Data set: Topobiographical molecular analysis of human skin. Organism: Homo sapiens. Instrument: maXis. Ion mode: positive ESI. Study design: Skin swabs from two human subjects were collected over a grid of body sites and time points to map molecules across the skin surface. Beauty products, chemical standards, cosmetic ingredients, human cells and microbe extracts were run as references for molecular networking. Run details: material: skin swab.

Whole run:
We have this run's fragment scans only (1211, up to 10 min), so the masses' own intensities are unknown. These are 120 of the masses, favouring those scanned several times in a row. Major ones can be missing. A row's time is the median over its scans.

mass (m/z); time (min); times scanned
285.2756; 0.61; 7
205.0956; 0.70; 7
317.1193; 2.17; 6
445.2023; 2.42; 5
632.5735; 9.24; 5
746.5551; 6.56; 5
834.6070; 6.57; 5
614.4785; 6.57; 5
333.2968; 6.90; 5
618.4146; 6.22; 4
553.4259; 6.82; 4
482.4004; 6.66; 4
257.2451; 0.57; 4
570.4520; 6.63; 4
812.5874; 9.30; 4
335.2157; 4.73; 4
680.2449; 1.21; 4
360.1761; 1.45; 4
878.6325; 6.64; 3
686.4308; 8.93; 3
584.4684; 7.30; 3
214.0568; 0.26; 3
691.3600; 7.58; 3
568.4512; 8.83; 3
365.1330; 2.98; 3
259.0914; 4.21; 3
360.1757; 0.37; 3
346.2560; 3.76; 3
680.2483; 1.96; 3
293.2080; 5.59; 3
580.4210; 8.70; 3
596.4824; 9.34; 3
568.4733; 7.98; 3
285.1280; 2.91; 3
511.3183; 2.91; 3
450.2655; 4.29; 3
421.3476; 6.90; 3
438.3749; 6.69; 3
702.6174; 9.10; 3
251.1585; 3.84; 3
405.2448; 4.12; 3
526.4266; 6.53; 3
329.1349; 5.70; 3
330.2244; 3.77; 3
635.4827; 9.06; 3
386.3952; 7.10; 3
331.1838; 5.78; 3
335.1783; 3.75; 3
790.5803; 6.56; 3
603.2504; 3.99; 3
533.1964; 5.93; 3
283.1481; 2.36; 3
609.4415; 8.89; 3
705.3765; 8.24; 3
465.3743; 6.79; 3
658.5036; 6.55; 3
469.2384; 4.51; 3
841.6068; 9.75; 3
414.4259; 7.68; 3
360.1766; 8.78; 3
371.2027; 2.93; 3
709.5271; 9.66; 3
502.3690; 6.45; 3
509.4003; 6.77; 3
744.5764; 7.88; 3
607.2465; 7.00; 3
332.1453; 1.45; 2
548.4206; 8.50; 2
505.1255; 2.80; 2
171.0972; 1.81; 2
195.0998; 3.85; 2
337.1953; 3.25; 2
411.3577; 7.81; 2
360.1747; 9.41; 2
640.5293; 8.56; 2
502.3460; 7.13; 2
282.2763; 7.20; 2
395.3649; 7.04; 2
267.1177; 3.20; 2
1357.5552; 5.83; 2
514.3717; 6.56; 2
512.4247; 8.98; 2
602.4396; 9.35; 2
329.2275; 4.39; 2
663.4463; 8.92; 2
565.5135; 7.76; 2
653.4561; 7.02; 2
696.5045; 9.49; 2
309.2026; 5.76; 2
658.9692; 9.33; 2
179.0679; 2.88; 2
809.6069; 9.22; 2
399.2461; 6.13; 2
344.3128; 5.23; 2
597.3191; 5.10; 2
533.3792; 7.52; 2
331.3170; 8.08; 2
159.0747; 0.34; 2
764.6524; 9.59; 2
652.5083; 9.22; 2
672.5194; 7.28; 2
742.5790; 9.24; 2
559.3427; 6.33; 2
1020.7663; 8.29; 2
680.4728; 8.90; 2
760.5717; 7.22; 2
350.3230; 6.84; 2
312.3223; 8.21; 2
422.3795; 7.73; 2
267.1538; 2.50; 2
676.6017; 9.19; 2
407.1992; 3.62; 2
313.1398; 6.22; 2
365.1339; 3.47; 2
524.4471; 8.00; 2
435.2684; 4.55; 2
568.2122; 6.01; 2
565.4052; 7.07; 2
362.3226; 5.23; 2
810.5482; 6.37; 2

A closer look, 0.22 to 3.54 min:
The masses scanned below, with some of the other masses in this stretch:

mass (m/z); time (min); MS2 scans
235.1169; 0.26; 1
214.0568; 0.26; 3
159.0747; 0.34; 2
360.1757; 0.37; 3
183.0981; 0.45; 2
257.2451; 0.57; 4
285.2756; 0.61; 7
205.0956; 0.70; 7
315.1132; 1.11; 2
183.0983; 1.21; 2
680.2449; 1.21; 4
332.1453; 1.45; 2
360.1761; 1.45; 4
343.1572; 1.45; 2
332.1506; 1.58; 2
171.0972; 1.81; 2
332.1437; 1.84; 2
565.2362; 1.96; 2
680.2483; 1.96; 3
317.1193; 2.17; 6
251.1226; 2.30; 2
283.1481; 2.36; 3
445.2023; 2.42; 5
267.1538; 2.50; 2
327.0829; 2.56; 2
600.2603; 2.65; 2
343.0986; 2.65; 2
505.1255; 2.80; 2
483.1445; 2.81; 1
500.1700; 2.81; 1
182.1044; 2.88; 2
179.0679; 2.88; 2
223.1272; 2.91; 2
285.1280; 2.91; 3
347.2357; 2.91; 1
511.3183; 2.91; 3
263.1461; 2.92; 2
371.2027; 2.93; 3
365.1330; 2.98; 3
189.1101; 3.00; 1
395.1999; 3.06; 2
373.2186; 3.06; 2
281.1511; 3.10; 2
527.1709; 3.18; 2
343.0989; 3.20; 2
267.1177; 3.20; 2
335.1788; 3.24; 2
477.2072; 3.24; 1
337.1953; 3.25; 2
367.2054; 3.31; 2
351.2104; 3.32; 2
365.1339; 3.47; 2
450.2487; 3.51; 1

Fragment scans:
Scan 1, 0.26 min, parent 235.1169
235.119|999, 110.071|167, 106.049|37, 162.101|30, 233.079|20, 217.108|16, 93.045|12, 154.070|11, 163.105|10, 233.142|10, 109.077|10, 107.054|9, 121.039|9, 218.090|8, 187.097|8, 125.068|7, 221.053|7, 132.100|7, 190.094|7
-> C11H14N4O2, seen as [M+H]+; assigned to Cyclo(his-pro), O=C1C(Cc2cnc[nH]2)N=C(O)C2CCCN12. Confidence 1.00.
Peak formulas, by exact mass:
m/z 93.045 C5H5N2+
m/z 109.077 C6H9N2+
m/z 110.071 C5H8N3+ histidine immonium
m/z 121.039 C6H5N2O+
m/z 162.101 C9H12N3+
m/z 187.097 C10H11N4+
m/z 190.094 C10H12N3O+
m/z 217.108 C11H13N4O+
m/z 218.090 C11H12N3O2+
m/z 235.119 C11H15N4O2+ precursor
Chance of each structure for C11H14N4O2 [M+H]+:
Cyclo(his-pro), O=C1C(Cc2cnc[nH]2)N=C(O)C2CCCN12: 100%
none of these: 0%

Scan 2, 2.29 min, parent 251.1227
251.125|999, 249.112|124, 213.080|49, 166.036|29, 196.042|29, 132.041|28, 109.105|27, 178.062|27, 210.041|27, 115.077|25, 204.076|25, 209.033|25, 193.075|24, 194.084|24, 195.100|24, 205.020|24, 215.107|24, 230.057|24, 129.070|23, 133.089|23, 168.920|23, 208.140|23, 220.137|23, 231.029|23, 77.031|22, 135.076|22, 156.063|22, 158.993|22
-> Ion formula probably C12H20NaO4+. A better scan would help confirm this.

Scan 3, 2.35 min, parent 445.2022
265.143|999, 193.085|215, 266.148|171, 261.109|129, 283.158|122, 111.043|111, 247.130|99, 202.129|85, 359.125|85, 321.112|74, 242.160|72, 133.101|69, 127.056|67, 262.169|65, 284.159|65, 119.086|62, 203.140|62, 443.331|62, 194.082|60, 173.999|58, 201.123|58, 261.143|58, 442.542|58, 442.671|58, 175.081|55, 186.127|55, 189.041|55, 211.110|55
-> Ion formula probably C21H33O10+. A better scan would help confirm this. Confidence 0.82.
Peak formulas, by exact mass:
m/z 111.043 C6H7O2+
m/z 119.086 C9H11+
m/z 133.101 C10H13+
m/z 193.085 C11H13O3+
m/z 203.140 C14H19O+
m/z 211.110 C15H15O+
m/z 247.130 C15H19O3+
m/z 265.143 C15H21O4+
Chance of each structure for C21H32O10 [M+H]+:
dihydrophaseic acid 4-O-glucoside, CC(C=CC1(O)C2(C)COC1(C)CC(OC1OC(CO)C(O)C(O)C1O)C2)=CC(=O)O: 11%
none of these: 89%

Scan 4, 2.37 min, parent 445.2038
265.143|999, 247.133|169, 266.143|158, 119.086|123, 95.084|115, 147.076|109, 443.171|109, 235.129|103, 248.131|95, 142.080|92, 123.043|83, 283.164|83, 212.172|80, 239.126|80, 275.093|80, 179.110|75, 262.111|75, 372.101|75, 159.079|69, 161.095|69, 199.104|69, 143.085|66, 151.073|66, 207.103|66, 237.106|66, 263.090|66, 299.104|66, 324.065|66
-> Tentatively dihydrophaseic acid 4-O-glucoside, CC(C=CC1(O)C2(C)COC1(C)CC(OC1OC(CO)C(O)C(O)C1O)C2)=CC(=O)O or a related isomer (C21H32O10, [M+H]+). Confidence 0.54.
Peak formulas, by exact mass:
m/z 95.084 C7H11+
m/z 119.086 C9H11+
m/z 123.043 C7H7O2+
m/z 143.085 C11H11+
m/z 151.073 C9H11O2+
m/z 159.079 C11H11O+
m/z 161.095 C11H13O+
m/z 235.129 C14H19O3+
m/z 239.126 C13H19O4+
m/z 247.133 C15H19O3+
m/z 265.143 C15H21O4+
m/z 275.093 C8H19O10+

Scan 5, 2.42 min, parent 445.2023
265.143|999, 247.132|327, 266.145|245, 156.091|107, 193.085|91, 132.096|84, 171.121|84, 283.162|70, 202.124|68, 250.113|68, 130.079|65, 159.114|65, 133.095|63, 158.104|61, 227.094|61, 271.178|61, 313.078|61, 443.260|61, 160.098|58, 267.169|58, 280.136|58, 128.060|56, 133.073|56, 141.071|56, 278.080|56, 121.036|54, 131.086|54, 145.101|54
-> Tentatively dihydrophaseic acid 4-O-glucoside, CC(C=CC1(O)C2(C)COC1(C)CC(OC1OC(CO)C(O)C(O)C1O)C2)=CC(=O)O or a related isomer (C21H32O10, [M+H]+). A better scan would help confirm this. Confidence 0.51.
Peak formulas, by exact mass:
m/z 131.086 C10H11+
m/z 145.101 C11H13+
m/z 159.114 C12H15+
m/z 193.085 C11H13O3+
m/z 247.132 C15H19O3+
m/z 265.143 C15H21O4+
Chance of each structure for C21H32O10 [M+H]+:
dihydrophaseic acid 4-O-glucoside, CC(C=CC1(O)C2(C)COC1(C)CC(OC1OC(CO)C(O)C(O)C1O)C2)=CC(=O)O: 42%
none of these: 58%

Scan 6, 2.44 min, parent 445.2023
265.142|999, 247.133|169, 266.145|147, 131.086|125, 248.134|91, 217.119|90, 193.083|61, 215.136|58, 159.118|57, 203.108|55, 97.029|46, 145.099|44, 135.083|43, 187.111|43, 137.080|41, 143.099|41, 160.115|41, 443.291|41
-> C21H33O10+; most likely C21H32O10 as [M+H]+. No structure assigned. A better scan would help confirm this. Confidence 0.73.
Peak formulas, by exact mass:
m/z 97.029 C5H5O2+
m/z 131.086 C10H11+
m/z 137.080 C5H13O4+
m/z 145.099 C11H13+
m/z 187.111 C13H15O+
m/z 193.083 C11H13O3+
m/z 217.119 C14H17O2+
m/z 247.133 C15H19O3+
m/z 265.142 C15H21O4+
Chance of each structure for C21H32O10 [M+H]+:
dihydrophaseic acid 4-O-glucoside, CC(C=CC1(O)C2(C)COC1(C)CC(OC1OC(CO)C(O)C(O)C1O)C2)=CC(=O)O: 35%
none of these: 65%

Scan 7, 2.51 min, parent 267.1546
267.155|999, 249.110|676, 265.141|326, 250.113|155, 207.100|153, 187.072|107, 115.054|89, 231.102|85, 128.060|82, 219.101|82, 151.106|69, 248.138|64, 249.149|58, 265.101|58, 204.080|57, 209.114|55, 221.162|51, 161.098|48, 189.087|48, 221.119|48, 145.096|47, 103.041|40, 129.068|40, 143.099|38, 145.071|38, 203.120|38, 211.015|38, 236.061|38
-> Ion formula probably C13H24NaO4+. A better scan would help confirm this.

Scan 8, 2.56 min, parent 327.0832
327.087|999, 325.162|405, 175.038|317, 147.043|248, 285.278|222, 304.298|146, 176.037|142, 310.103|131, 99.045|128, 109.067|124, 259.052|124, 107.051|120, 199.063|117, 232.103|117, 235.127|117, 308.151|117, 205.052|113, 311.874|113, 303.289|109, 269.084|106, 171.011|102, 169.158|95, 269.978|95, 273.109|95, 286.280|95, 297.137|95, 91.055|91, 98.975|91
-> Ion formula probably C18H15O6+. A better scan would help confirm this. Much of the strong signal is not assigned to this ion.

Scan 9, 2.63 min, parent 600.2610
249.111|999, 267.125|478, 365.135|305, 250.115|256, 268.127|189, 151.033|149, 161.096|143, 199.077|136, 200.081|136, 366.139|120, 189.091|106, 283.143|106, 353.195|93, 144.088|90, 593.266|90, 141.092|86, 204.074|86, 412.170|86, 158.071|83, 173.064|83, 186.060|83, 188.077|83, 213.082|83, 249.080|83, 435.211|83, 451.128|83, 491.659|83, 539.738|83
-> Ion formula probably C28H42NO13+. Confidence 0.90.
Peak formulas, by exact mass:
m/z 141.092 C8H13O2+
m/z 161.096 C11H13O+
m/z 186.060 C4H12NO7+
m/z 189.091 C12H13O2+
m/z 249.111 C14H17O4+
m/z 353.195 C19H29O6+
m/z 435.211 C27H31O5+

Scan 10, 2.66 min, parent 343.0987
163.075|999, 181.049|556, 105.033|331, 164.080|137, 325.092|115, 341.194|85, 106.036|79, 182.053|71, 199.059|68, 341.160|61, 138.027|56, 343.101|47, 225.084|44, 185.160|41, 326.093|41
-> Ion formula probably C15H19O9+. A better scan would help confirm this. Confidence 0.83.
Peak formulas, by exact mass:
m/z 105.033 C7H5O+
m/z 163.075 C10H11O2+
m/z 181.049 C9H9O4+
m/z 199.059 C9H11O5+
m/z 325.092 C15H17O8+
m/z 343.101 C15H19O9+ precursor
Chance of each structure for C15H20O10 [M+H-H2O]+:
COc1cc(C(=O)OCC2OC(O)C(O)C(O)C2O)cc(OC)c1O: 21%
Benzoic acid + 1O, 2MeO, O-Hex, COc1cc(C(=O)OC2OC(CO)C(O)C(O)C2O)cc(OC)c1O: 6%
COc1cc(C(=O)OC2C(O)OC(CO)C(O)C2O)cc(OC)c1O: 3%
COc1cc(C(=O)OC2C(O)C(O)OC(CO)C2O)cc(OC)c1O (in silico): 3%
none of these: 67%

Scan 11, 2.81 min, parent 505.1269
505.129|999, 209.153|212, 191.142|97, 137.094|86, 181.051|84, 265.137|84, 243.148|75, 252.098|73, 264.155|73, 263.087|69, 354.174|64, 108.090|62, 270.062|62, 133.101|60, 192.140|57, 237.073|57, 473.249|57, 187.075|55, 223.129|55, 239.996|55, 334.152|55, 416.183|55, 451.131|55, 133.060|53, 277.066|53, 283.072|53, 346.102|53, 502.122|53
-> Ion formula probably C22H26NaO12+. Another ion of the same compound would help confirm this. Confidence 0.55.
Peak formulas, by exact mass:
m/z 133.101 C10H13+
m/z 187.075 C12H11O2+
m/z 191.142 C13H19O+
m/z 209.153 C13H21O2+
m/z 283.072 C20H11O2+
m/z 505.129 C22H26NaO12+ precursor

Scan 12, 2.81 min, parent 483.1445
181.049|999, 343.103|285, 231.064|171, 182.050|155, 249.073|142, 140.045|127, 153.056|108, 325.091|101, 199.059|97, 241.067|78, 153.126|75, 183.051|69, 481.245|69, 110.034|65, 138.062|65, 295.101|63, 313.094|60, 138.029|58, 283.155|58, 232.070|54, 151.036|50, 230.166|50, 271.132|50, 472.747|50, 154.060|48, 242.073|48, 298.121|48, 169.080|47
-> Tentatively 4-Hydroxy-2-methoxyphenol 1-O-(6-O-syringoyl)glucoside, COc1cc(O)ccc1OC1OC(COC(=O)c2cc(OC)c(O)c(OC)c2)C(O)C(O)C1O or a related isomer (C22H26O12, [M+H]+). Confidence 0.50.
Peak formulas, by exact mass:
m/z 153.056 C8H9O3+
m/z 153.126 C10H17O+
m/z 181.049 C9H9O4+
m/z 199.059 C9H11O5+
m/z 231.064 C13H11O4+
m/z 241.067 C11H13O6+
m/z 249.073 C13H13O5+
m/z 271.132 C17H19O3+
m/z 283.155 C15H23O5+
m/z 295.101 C11H19O9+
m/z 313.094 C14H17O8+
m/z 325.091 C15H17O8+
m/z 343.103 C15H19O9+
Chance of each structure for C22H26O12 [M+H]+:
4-Hydroxy-2-methoxyphenol 1-O-(6-O-syringoyl)glucoside, COc1cc(O)ccc1OC1OC(COC(=O)c2cc(OC)c(O)c(OC)c2)C(O)C(O)C1O: 19%
COc1cc(OC2OC(COC(=O)c3cc(OC)c(O)c(OC)c3)C(O)C(O)C2O)ccc1O: 18%
none of these: 63%

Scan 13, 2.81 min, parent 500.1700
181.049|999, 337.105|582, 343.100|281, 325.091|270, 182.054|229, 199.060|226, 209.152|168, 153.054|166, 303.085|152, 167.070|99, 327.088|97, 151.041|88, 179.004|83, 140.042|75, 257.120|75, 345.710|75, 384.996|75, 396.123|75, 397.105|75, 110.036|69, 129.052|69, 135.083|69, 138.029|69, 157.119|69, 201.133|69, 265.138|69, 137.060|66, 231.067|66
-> Elutes with scan 12, and together they fit one molecule, C22H26O12, as [M+H]+ there and [M+NH4]+ here. The ion is then C22H30NO12+.
Peak formulas, by exact mass:
m/z 137.060 C8H9O2+
m/z 153.054 C8H9O3+
m/z 167.070 C9H11O3+
m/z 181.049 C9H9O4+
m/z 199.060 C9H11O5+
m/z 209.152 C13H21O2+
m/z 257.120 C9H21O8+
m/z 303.085 C16H15O6+
m/z 325.091 C15H17O8+
m/z 327.088 C11H19O11+
m/z 337.105 C20H17O5+
m/z 343.100 C15H19O9+
Chance of each structure for C22H26O12 [M+NH4]+:
4-Hydroxy-2-methoxyphenol 1-O-(6-O-syringoyl)glucoside, COc1cc(O)ccc1OC1OC(COC(=O)c2cc(OC)c(O)c(OC)c2)C(O)C(O)C1O: 21%
COc1cc(OC2OC(COC(=O)c3cc(OC)c(O)c(OC)c3)C(O)C(O)C2O)ccc1O: 10%
COc1ccc(OC2OC(COC(=O)c3cc(OC)c(O)c(OC)c3)C(O)C(O)C2O)c(O)c1: 6%
none of these: 63%

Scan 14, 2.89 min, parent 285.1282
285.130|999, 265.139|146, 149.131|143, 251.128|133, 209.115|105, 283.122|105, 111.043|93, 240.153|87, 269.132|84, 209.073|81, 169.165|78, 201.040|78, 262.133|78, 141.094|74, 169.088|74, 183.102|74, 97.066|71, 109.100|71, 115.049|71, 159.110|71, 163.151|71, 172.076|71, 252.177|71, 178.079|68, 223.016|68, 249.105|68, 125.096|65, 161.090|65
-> The ion is C12H22NaO6+. Another ion of the same compound would help confirm this.

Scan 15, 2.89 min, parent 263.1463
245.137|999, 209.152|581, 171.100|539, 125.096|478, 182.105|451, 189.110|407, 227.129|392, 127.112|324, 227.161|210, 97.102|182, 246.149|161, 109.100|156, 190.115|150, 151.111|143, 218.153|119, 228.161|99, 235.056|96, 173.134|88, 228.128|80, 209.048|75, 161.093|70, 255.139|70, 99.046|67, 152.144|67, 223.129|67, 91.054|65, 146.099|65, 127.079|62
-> A weak lead: MG 9:1;O2, C12H22O6, [M+H]+. Confidence 0.68.
Peak formulas, by exact mass:
m/z 91.054 C7H7+
m/z 97.102 C7H13+
m/z 109.100 C8H13+
m/z 125.096 C8H13O+
m/z 127.112 C8H15O+
m/z 151.111 C10H15O+
m/z 171.100 C9H15O3+
m/z 189.110 C9H17O4+
m/z 227.129 C12H19O4+
m/z 245.137 C12H21O5+

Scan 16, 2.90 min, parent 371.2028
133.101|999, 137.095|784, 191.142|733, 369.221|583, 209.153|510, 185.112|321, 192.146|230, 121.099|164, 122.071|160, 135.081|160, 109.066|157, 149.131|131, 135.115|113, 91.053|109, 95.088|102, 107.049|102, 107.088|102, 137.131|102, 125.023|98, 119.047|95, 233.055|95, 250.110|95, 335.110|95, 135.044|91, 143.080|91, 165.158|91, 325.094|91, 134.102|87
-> Ion formula probably C19H31O7+. Confidence 0.58.
Peak formulas, by exact mass:
m/z 91.053 C7H7+
m/z 107.049 C7H7O+
m/z 119.047 C8H7O+
m/z 121.099 C9H13+
m/z 125.023 C6H5O3+
m/z 133.101 C10H13+
m/z 135.044 C8H7O2+
m/z 135.081 C9H11O+
m/z 135.115 C10H15+
m/z 137.095 C9H13O+
m/z 137.131 C10H17+
m/z 149.131 C11H17+
m/z 191.142 C13H19O+
m/z 209.153 C13H21O2+

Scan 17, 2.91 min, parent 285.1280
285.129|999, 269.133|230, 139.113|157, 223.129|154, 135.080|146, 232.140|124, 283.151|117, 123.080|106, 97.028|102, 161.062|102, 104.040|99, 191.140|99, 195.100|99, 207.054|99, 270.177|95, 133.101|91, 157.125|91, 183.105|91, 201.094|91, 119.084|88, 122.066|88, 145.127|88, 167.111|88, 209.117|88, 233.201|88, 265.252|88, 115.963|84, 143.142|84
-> Appears at about the same time as scan 15, and together they fit one molecule, C12H22O6, as [M+H]+ there and [M+Na]+ here. So this ion is probably C12H22NaO6+.

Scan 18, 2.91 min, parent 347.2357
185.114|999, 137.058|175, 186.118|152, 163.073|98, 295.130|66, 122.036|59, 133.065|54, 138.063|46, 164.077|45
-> The ion is C16H36NaO6+. Confidence 0.98.

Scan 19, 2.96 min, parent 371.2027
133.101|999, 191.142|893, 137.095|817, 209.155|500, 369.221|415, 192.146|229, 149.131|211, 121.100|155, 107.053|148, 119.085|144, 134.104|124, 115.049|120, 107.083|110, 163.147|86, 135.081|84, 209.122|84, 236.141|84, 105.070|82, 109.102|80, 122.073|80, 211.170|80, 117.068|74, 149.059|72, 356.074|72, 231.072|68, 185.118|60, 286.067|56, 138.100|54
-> Ion formula probably C19H31O7+. A better scan would help confirm this. Confidence 0.74.
Peak formulas, by exact mass:
m/z 105.070 C8H9+
m/z 107.083 C8H11+
m/z 109.102 C8H13+
m/z 117.068 C9H9+
m/z 119.085 C9H11+
m/z 121.100 C9H13+
m/z 133.101 C10H13+
m/z 135.081 C9H11O+
m/z 137.095 C9H13O+
m/z 149.059 C9H9O2+
m/z 149.131 C11H17+
m/z 163.147 C12H19+
m/z 185.118 C10H17O3+
m/z 191.142 C13H19O+
m/z 209.155 C13H21O2+
m/z 211.170 C13H23O2+

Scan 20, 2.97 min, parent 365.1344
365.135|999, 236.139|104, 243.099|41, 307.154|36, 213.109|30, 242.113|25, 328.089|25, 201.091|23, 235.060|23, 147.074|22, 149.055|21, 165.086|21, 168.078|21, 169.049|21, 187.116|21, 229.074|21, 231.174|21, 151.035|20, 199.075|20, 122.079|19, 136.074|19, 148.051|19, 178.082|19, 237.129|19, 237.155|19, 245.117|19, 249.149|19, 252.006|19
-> Tentatively Di(propylene glycol) dibenzoate, CC(COCC(C)OC(=O)c1ccccc1)OC(=O)c1ccccc1 or a related isomer (C20H22O5, [M+Na]+). Another ion of the same compound would help confirm this. Confidence 0.62.
Peak formulas, by exact mass:
m/z 149.055 C7H10NaO2+
m/z 151.035 C6H8NaO3+
m/z 165.086 C8H14NaO2+
m/z 169.049 C8H9O4+
m/z 199.075 C13H11O2+
m/z 201.091 C13H13O2+
m/z 235.060 C12H11O5+
m/z 237.129 C17H17O+
m/z 245.117 C15H17O3+
m/z 365.135 C20H22NaO5+ precursor

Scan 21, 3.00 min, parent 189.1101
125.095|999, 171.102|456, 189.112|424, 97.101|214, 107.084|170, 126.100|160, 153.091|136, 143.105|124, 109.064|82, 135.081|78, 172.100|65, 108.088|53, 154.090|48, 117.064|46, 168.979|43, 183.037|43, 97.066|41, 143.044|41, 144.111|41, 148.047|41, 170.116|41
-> Tentatively Azelaic acid, O=C(O)CCCCCCCC(=O)O (C9H16O4, [M+H]+). Confidence 0.68.
Peak formulas, by exact mass:
m/z 97.066 C6H9O+
m/z 97.101 C7H13+
m/z 107.084 C8H11+
m/z 109.064 C7H9O+
m/z 125.095 C8H13O+
m/z 135.081 C9H11O+
m/z 143.105 C8H15O2+
m/z 153.091 C9H13O2+
m/z 171.102 C9H15O3+
m/z 189.112 C9H17O4+ precursor
Chance of each structure for C9H16O4 [M+H]+:
Azelaic acid, O=C(O)CCCCCCCC(=O)O: 68%
none of these: 32%

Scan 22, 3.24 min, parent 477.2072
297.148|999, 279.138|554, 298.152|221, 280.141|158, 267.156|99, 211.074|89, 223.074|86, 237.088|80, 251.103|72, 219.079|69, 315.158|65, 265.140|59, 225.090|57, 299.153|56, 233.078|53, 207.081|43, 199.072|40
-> C25H33O9+; most likely C25H32O9 as [M+H]+. No structure assigned. Confidence 0.94.
Peak formulas, by exact mass:
m/z 199.072 C13H11O2+
m/z 207.081 C15H11O+
m/z 211.074 C14H11O2+
m/z 219.079 C16H11O+
m/z 223.074 C15H11O2+
m/z 225.090 C15H13O2+
m/z 233.078 C13H13O4+
m/z 237.088 C16H13O2+
m/z 251.103 C17H15O2+
m/z 265.140 C15H21O4+
m/z 267.156 C15H23O4+
m/z 279.138 C19H19O2+
m/z 297.148 C19H21O3+
m/z 315.158 C19H23O4+

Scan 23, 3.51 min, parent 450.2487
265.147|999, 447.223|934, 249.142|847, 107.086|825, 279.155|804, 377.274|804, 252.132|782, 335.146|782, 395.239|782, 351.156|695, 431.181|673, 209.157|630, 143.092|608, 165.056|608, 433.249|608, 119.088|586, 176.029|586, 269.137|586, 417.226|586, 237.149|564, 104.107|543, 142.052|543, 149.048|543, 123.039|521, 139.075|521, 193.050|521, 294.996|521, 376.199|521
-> Ion formula probably C24H36NO7+. Another ion of the same compound would help confirm this.

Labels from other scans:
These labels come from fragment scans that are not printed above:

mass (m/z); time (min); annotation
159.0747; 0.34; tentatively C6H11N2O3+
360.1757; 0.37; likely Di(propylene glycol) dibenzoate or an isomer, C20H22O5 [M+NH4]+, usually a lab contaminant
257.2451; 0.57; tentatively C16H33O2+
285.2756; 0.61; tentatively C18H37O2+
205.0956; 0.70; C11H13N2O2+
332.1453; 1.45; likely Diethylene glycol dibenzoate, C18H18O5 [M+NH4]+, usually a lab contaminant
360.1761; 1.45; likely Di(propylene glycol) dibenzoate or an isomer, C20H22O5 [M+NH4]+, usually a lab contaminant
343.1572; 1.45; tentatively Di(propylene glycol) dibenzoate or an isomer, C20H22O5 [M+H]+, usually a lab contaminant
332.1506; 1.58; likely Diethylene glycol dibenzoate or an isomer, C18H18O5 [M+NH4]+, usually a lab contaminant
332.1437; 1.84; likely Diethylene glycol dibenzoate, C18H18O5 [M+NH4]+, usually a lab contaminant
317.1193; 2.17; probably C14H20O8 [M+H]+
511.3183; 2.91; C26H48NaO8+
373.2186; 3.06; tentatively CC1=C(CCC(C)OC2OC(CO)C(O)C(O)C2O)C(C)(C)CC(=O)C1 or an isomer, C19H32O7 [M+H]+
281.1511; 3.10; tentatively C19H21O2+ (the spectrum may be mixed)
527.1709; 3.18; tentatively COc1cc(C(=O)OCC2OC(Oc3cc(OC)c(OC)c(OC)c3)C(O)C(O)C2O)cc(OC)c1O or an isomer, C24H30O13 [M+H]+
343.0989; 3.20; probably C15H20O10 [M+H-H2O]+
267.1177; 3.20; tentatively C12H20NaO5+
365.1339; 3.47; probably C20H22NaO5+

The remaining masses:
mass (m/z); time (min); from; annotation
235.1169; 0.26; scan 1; Cyclo(his-pro), C11H14N4O2 [M+H]+
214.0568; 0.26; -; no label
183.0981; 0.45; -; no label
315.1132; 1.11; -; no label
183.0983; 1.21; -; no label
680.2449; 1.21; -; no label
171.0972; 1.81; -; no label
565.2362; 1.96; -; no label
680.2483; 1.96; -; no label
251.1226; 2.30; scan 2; tentatively C12H20NaO4+
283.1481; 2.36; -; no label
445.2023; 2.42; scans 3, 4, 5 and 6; tentatively dihydrophaseic acid 4-O-glucoside or an isomer, C21H32O10 [M+H]+
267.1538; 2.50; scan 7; tentatively C13H24NaO4+
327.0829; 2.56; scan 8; tentatively C18H15O6+ (the spectrum may be mixed)
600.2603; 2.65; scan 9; tentatively C28H42NO13+
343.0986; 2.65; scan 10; tentatively C15H19O9+
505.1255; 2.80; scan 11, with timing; probably [M+Na]+ of the molecule that gives 483.1445 (C22H26O12)
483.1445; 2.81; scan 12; tentatively 4-Hydroxy-2-methoxyphenol 1-O-(6-O-syringoyl)glucoside or an isomer, C22H26O12 [M+H]+
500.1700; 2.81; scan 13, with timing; probably [M+NH4]+ of the molecule that gives 483.1445 (C22H26O12)
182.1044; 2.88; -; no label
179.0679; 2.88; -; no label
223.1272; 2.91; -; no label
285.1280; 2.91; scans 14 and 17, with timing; probably [M+Na]+ of the molecule that gives 263.1461 (tentatively MG 9:1;O2)
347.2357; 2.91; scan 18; C16H36NaO6+
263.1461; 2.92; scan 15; tentatively MG 9:1;O2, C12H22O6 [M+H]+
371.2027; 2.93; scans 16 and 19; tentatively C19H31O7+
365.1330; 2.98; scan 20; tentatively Di(propylene glycol) dibenzoate or an isomer, C20H22O5 [M+Na]+, usually a lab contaminant
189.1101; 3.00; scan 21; tentatively Azelaic acid, C9H16O4 [M+H]+
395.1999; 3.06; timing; probably [M+Na]+ of the molecule that gives 373.2186 (C19H32O7)
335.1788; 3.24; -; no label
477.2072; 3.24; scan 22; probably C25H32O9 [M+H]+
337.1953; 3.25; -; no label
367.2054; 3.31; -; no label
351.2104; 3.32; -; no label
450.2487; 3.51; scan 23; tentatively C24H36NO7+

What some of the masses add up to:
- At 2.81 min, 3 masses probably come from one molecule, tentatively 4-Hydroxy-2-methoxyphenol 1-O-(6-O-syringoyl)glucoside or an isomer (C22H26O12): 483.1445 [M+H]+, 505.1255 [M+Na]+ and 500.1700 [M+NH4]+.
- At 2.92 min, 2 masses probably come from one molecule, tentatively MG 9:1;O2 (C12H22O6): 263.1461 [M+H]+ and 285.1280 [M+Na]+.
- At 3.06 min, 2 masses probably come from one molecule, tentatively CC1=C(CCC(C)OC2OC(CO)C(O)C(O)C2O)C(C)(C)CC(=O)C1 or an isomer (C19H32O7): 373.2186 [M+H]+ and 395.1999 [M+Na]+.